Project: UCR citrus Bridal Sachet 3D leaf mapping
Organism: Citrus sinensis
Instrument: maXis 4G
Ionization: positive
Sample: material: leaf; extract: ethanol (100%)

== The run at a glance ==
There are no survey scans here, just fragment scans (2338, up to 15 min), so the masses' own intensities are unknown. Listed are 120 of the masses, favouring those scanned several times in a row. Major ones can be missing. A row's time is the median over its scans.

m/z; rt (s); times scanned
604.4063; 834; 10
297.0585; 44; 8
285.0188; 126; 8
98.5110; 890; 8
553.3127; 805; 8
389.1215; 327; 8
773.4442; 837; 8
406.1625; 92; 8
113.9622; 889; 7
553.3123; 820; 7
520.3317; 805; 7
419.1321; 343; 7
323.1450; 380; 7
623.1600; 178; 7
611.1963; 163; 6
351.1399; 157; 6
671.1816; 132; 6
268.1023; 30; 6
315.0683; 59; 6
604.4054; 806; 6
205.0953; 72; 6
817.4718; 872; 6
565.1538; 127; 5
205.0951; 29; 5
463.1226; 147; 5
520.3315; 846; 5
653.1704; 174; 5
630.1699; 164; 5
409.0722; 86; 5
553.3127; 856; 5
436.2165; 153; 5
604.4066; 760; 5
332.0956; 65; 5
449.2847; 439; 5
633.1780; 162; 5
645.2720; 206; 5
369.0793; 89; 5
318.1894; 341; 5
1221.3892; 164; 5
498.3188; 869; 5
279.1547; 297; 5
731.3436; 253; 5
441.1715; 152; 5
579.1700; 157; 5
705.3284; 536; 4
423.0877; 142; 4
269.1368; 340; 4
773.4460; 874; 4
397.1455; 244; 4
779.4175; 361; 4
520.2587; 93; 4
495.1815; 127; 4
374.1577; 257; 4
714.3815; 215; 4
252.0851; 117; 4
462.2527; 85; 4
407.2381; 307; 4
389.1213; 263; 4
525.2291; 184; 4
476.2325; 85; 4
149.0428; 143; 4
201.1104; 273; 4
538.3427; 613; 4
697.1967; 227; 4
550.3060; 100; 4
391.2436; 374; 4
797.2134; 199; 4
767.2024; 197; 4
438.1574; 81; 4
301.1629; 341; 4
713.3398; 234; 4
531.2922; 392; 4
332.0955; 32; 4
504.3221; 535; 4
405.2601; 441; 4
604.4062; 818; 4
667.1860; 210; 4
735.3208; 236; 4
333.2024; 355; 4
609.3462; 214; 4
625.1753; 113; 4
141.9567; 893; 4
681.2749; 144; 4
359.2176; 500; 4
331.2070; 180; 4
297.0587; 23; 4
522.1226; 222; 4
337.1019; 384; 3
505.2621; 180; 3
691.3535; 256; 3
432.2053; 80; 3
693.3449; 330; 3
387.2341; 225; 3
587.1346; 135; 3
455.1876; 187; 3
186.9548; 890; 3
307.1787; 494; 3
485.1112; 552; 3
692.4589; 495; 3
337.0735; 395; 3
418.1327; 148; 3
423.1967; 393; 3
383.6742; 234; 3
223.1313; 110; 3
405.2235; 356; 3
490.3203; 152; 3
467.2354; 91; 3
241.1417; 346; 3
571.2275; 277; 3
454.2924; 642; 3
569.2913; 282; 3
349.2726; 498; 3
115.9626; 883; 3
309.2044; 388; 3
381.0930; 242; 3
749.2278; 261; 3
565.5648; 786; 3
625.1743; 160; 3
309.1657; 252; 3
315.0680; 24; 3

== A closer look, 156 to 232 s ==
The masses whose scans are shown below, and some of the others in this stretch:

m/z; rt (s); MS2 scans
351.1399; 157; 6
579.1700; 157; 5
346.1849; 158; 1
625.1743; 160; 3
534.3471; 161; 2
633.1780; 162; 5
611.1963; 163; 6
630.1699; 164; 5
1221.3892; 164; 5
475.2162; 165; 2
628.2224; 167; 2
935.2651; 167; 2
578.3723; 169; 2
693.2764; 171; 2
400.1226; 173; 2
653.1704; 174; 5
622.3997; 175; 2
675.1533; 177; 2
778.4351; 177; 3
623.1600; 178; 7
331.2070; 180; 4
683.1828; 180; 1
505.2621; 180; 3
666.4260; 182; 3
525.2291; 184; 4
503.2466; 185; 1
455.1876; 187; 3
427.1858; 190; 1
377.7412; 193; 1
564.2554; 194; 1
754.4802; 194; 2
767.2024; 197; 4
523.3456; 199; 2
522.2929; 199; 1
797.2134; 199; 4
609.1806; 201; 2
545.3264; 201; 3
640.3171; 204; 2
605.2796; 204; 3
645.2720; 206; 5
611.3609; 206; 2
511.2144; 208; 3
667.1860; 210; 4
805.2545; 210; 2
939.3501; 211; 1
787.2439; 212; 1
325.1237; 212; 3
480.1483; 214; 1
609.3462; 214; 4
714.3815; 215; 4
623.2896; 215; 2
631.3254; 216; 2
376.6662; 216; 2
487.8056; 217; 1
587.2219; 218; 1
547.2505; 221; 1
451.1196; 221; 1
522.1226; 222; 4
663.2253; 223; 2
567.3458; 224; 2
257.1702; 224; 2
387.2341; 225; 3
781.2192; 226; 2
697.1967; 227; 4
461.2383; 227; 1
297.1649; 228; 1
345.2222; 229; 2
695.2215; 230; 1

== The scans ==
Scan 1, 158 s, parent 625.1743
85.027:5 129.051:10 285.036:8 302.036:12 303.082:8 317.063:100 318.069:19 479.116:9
[M+H]+ of C28H32O16. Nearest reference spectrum isorhamnetin-3-O-rutinoside, COc1cc(-c2oc3cc(O)cc(O)c3c(=O)c2OC2OC(COC3OC(C)C(O)C(O)C3O)C(O)C(O)C2O)ccc1O; the fit is partial, so an isomer is as likely. The spectrum does not separate it from Isorhamnetin 3-O-neohesperidoside (COc1cc(-c2oc3cc(O)cc(O)c3c(=O)c2OC2OC(CO)C(O)C(O)C2OC2OC(C)C(O)C(O)C2O)ccc1O).

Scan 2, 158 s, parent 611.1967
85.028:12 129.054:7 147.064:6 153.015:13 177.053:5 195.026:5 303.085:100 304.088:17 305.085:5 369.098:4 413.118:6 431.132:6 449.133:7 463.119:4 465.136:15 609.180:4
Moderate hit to Hesperidin, COc1ccc(C2CC(=O)c3c(O)cc(OC4OC(COC5OC(C)C(O)C(O)C5O)C(O)C(O)C4O)cc3O2)cc1O; C28H34O15 as [M+H]+. The formula is firmer than the structure. The isomer Neohesperidin (COc1ccc(C2CC(=O)c3c(O)cc(OC4OC(CO)C(O)C(O)C4OC4OC(C)C(O)C(O)C4O)cc3O2)cc1O) fits about as well.

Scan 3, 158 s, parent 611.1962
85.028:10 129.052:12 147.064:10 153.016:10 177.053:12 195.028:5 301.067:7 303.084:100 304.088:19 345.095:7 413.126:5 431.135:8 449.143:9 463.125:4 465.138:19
C28H34O15, [M+H]+: Hesperidin or an isomer (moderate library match). COc1ccc(C2CC(=O)c3c(O)cc(OC4OC(COC5OC(C)C(O)C(O)C5O)C(O)C(O)C4O)cc3O2)cc1O Could also be 7-[(2-O-alpha-L-Rhamnopyranosyl-beta-D-glucopyranosyl)oxy]-4',5-dihydroxy-3'-methoxyflavanone (COc1cc(C2CC(=O)c3c(O)cc(OC4OC(CO)C(O)C(O)C4OC4OC(C)C(O)C(O)C4O)cc3O2)ccc1O).

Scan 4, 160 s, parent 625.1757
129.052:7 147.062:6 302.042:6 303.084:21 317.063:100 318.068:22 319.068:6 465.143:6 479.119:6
The ion is C28H33O16+. Class: Flavonoids.

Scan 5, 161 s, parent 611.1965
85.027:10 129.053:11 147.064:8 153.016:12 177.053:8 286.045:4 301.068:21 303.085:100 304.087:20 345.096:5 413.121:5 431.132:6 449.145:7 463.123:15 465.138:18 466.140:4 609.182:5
Level 3: C28H34O15 | [M+H]+ | Hesperidin or isomer | COc1ccc(C2CC(=O)c3c(O)cc(OC4OC(COC5OC(C)C(O)C(O)C5O)C(O)C(O)C4O)cc3O2)cc1O Ambiguous: Neohesperidin (COc1ccc(C2CC(=O)c3c(O)cc(OC4OC(CO)C(O)C(O)C4OC4OC(C)C(O)C(O)C4O)cc3O2)cc1O) fits too.

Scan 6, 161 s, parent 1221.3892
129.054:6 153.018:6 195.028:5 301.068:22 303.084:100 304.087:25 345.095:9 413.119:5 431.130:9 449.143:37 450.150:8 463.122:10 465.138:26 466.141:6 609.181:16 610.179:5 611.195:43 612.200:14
Elutes with scan 2, and together they fit one molecule, C28H34O15, as [M+H]+ there and [2M+H]+ here. The ion is then C56H69O30+.

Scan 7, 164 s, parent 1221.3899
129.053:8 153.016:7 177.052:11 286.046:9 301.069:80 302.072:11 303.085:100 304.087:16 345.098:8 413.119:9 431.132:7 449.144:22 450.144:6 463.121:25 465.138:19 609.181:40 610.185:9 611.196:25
Elutes with scan 2, and together they fit one molecule, C28H34O15, as [M+H]+ there and [2M+H]+ here. That would make the ion C56H69O30+.

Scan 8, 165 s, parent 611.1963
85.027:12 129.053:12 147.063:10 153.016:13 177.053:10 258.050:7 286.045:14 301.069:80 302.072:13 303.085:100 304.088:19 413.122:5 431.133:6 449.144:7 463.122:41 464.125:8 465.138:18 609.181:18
Tentative: Hesperidin (C28H34O15, [M+H]+), COc1ccc(C2CC(=O)c3c(O)cc(OC4OC(COC5OC(C)C(O)C(O)C5O)C(O)C(O)C4O)cc3O2)cc1O, or a close isomer. Ambiguous: Neohesperidin (COc1ccc(C2CC(=O)c3c(O)cc(OC4OC(CO)C(O)C(O)C4OC4OC(C)C(O)C(O)C4O)cc3O2)cc1O) fits too.

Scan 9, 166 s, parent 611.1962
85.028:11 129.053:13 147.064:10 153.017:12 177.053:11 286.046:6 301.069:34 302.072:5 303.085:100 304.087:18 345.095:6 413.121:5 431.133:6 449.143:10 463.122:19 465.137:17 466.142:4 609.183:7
[M+H]+ of C28H34O15. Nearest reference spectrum Hesperidin, COc1ccc(C2CC(=O)c3c(O)cc(OC4OC(COC5OC(C)C(O)C(O)C5O)C(O)C(O)C4O)cc3O2)cc1O; the fit is partial, so an isomer is as likely. The spectrum does not separate it from Neohesperidin (COc1ccc(C2CC(=O)c3c(O)cc(OC4OC(CO)C(O)C(O)C4OC4OC(C)C(O)C(O)C4O)cc3O2)cc1O).

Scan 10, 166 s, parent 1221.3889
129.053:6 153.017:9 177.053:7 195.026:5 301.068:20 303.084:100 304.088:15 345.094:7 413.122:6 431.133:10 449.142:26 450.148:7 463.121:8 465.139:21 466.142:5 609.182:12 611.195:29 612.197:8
Comes out with scan 2, and together they fit one molecule, C28H34O15, as [M+H]+ there and [2M+H]+ here. So this ion is probably C56H69O30+.

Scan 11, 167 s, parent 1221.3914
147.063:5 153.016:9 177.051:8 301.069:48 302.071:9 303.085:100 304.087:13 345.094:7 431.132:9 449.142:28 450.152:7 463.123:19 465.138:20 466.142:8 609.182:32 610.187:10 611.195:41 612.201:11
Appears at about the same time as scan 2, and the two masses fit one molecule, C28H34O15, as [M+H]+ there and [2M+H]+ here. That would make the ion C56H69O30+.

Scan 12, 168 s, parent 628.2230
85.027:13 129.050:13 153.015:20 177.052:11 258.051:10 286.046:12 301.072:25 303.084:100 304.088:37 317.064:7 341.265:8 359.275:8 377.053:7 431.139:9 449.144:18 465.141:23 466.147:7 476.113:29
Appears at about the same time as scan 2, and together they fit one molecule, C28H34O15, as [M+H]+ there and [M+NH4]+ here. That would make the ion C28H38NO15+.

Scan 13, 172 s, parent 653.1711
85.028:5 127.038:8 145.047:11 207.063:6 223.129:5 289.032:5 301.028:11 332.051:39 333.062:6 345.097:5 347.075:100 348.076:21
Ion C29H33O17+, likely [M+H]+ of C29H32O17; structure open.
Chance of each structure for C29H32O17 [M+H]+: 0.29 COc1cc(-c2oc3c(OC)c(O)cc(O)c3c(=O)c2OC2OC(COC(=O)CC(C)(O)CC(=O)O)C(O)C(O)C2O)ccc1O; 0.07 COc1cc(-c2oc3cc(O)c(OC)c(O)c3c(=O)c2OC2OC(COC(=O)CC(C)(O)CC(=O)O)C(O)C(O)C2O)ccc1O (in silico); 0.64 other

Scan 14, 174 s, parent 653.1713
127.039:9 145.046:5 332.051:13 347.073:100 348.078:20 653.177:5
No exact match. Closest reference: Spinacetin 3-gentiobioside, COc1cc(-c2oc3cc(O)c(OC)c(O)c3c(=O)c2OC2OC(COC3OC(CO)C(O)C(O)C3O)C(O)C(O)C2O)ccc1O ([M+H]+ 671.1818), shifted by -18.0106 (-H2O). 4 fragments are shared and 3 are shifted. That gives C29H33O17+. The formula is firmer than the structure.

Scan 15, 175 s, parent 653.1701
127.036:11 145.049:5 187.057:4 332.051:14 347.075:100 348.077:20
The ion is C29H33O17+.

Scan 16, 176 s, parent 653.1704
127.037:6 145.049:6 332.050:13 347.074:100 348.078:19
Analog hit: Spinacetin 3-gentiobioside | COc1cc(-c2oc3cc(O)c(OC)c(O)c3c(=O)c2OC2OC(COC3OC(CO)C(O)C(O)C3O)C(O)C(O)C2O)ccc1O | [M+H]+ | delta -18.0106 | -H2O. 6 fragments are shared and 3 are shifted. That gives C29H33O17+. Suggests water lost: an anhydro form, or an in-source dehydration ion of the same compound. The scaffold is a hypothesis.

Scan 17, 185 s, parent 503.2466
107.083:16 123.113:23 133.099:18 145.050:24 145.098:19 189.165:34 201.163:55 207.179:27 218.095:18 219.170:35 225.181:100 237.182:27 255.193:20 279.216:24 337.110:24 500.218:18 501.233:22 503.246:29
Tentative composition C24H39O11+. This scan alone may not settle the call.

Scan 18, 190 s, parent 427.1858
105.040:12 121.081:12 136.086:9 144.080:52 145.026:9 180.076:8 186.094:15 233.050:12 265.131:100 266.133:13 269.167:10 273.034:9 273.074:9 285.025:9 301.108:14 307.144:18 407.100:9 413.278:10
Tentative composition C23H27N2O6+. This scan alone may not settle the call.

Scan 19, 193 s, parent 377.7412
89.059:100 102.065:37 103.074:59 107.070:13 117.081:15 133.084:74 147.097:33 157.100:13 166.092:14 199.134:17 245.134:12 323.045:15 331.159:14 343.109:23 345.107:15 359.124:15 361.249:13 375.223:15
By mass alone: 107.070 C4H11O3+, 89.059 C4H9O2+. Often a marker: 89.059 (polyethylene glycol unit); isomers are possible.

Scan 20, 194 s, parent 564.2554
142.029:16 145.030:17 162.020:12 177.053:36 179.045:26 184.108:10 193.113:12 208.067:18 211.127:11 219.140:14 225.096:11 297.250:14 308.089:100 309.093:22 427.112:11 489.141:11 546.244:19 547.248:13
Losses from the precursor: H2O to 546.244.

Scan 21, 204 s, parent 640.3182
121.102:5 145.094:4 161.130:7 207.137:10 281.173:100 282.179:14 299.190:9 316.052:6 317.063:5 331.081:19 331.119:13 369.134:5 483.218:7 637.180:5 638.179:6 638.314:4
Formula only (level 4): C34H38FN9O3, [M+H]+.

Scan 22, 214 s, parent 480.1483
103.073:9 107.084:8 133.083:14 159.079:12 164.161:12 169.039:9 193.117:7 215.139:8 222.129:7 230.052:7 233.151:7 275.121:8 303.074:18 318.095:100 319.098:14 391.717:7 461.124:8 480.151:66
Tentative composition C22H26NO11+. This scan alone may not settle the call.

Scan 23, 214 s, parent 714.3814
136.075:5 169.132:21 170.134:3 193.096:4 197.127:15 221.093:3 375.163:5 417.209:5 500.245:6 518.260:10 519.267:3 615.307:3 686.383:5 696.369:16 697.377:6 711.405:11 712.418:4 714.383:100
Ion C35H52N7O9+, likely [M+H]+ of C35H51N7O9; structure open.
Chance of each structure for C35H51N7O9 [M+H]+: 0.21 CC(C)C1NC(=O)C2CCCN2C(=O)C(C(C)C)NC(=O)C2CCCN2C(=O)C(C(C)O)NC(=O)CNC(=O)C(Cc2ccc(O)cc2)NC1=O (in silico); 0.79 other

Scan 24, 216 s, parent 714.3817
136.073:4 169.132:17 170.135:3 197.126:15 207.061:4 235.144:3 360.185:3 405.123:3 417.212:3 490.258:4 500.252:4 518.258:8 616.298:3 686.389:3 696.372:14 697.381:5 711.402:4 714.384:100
Ion C35H52N7O9+, likely [M+H]+ of C35H51N7O9; structure open.
Chance of each structure for C35H51N7O9 [M+H]+: 0.21 CC(C)C1NC(=O)C2CCCN2C(=O)C(C(C)C)NC(=O)C2CCCN2C(=O)C(C(C)O)NC(=O)CNC(=O)C(Cc2ccc(O)cc2)NC1=O (in silico); 0.79 other

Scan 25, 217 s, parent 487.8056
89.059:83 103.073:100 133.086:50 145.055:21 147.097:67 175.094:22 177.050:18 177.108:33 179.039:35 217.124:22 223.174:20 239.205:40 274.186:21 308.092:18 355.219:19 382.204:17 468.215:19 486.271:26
By mass alone: 89.059 C4H9O2+. Often a marker: 89.059 (polyethylene glycol unit); isomers are possible.

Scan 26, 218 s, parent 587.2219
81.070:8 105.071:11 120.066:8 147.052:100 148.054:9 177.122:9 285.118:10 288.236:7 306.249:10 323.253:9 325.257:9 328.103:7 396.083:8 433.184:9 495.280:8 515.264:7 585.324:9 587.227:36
By mass alone: 81.070 C6H9+.

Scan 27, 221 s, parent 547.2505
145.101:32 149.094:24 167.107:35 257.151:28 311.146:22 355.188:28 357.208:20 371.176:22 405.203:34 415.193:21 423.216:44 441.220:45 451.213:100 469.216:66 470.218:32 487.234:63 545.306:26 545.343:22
Tentative composition C29H39O10+.

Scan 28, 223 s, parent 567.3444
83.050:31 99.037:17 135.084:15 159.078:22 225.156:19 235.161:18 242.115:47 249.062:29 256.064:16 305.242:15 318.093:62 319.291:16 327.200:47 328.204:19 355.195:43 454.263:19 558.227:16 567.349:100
By mass alone: 83.050 C5H7O+.

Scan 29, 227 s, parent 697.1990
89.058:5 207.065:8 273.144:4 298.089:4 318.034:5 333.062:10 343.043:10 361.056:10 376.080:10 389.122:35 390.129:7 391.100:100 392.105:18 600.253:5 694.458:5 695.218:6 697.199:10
Ion C31H37O18+, likely [M+H]+ of C31H36O18; structure open.
Chance of each structure for C31H36O18 [M+H]+: 0.26 COc1cc(-c2oc3c(OC)c(O)c(OC)c(OC)c3c(=O)c2OC2OC(COC(=O)CC(C)(O)CC(=O)O)C(O)C(O)C2O)ccc1O; 0.74 other

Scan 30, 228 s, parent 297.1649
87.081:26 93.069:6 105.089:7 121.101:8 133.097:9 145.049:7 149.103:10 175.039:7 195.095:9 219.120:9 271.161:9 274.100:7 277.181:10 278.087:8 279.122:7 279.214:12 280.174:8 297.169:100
By mass alone: 121.101 C9H13+, 105.089 C5H13O2+.

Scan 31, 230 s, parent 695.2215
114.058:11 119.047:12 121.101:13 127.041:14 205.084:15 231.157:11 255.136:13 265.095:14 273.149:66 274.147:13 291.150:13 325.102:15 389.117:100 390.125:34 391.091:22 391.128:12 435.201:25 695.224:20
Tentative composition C32H39O17+. This scan alone may not settle the call.

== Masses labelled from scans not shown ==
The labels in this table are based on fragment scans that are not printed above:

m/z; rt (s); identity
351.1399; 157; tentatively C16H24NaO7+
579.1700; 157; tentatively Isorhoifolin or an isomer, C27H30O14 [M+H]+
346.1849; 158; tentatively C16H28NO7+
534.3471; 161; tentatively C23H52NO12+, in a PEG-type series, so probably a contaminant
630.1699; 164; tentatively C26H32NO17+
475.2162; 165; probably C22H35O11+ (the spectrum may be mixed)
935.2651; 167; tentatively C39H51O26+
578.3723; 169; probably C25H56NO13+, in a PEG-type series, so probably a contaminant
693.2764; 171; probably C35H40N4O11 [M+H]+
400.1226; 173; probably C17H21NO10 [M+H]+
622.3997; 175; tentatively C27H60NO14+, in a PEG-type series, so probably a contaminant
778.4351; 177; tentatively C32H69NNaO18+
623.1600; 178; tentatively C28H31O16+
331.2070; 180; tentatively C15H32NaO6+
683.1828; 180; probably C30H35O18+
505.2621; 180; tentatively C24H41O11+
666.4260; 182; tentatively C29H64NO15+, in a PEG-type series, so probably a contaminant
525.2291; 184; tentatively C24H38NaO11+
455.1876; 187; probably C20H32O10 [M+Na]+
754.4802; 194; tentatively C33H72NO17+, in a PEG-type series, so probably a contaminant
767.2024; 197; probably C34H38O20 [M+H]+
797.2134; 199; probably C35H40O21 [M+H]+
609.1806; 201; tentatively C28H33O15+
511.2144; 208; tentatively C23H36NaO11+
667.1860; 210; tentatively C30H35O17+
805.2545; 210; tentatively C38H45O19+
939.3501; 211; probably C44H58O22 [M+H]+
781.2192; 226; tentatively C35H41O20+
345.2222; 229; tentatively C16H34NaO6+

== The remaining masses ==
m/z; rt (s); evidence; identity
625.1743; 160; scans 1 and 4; tentatively isorhamnetin-3-O-rutinoside or an isomer, C28H32O16 [M+H]+
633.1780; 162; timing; probably [M+Na]+ of the molecule that gives 611.1963 (tentatively Hesperidin or an isomer)
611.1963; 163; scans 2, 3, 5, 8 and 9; tentatively Hesperidin or an isomer, C28H34O15 [M+H]+
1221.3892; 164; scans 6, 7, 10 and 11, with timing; probably [2M+H]+ of the molecule that gives 611.1963 (tentatively Hesperidin or an isomer)
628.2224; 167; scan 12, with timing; probably [M+NH4]+ of the molecule that gives 611.1963 (tentatively Hesperidin or an isomer)
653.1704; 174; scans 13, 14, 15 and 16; probably C29H32O17 [M+H]+
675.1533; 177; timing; probably [M+Na]+ of the molecule that gives 653.1704 (C29H32O17)
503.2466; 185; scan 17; tentatively C24H39O11+
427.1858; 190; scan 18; tentatively C23H27N2O6+
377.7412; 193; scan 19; unlabelled
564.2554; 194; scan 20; unlabelled
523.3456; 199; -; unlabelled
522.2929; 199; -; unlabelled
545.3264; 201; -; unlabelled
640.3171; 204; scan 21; probably C34H38FN9O3 [M+H]+
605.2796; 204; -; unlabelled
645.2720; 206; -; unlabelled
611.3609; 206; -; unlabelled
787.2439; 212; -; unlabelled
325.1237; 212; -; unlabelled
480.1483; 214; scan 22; tentatively C22H26NO11+
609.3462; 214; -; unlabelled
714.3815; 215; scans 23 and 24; probably C35H51N7O9 [M+H]+
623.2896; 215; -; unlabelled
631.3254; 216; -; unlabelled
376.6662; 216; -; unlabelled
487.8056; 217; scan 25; unlabelled
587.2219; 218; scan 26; unlabelled
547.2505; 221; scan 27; tentatively C29H39O10+
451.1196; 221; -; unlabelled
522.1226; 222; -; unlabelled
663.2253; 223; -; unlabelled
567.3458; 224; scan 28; unlabelled
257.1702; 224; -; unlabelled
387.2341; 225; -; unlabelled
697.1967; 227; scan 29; probably C31H36O18 [M+H]+
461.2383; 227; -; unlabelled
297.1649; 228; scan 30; unlabelled
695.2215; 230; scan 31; tentatively C32H39O17+

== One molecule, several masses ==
- At 163 s, 4 masses probably come from one molecule, tentatively Hesperidin or an isomer (C28H34O15): 611.1963 [M+H]+, 633.1780 [M+Na]+, 628.2224 [M+NH4]+ and 1221.3892 [2M+H]+.
- At 174 s, 2 masses probably come from one molecule, C29H32O17: 653.1704 [M+H]+ and 675.1533 [M+Na]+.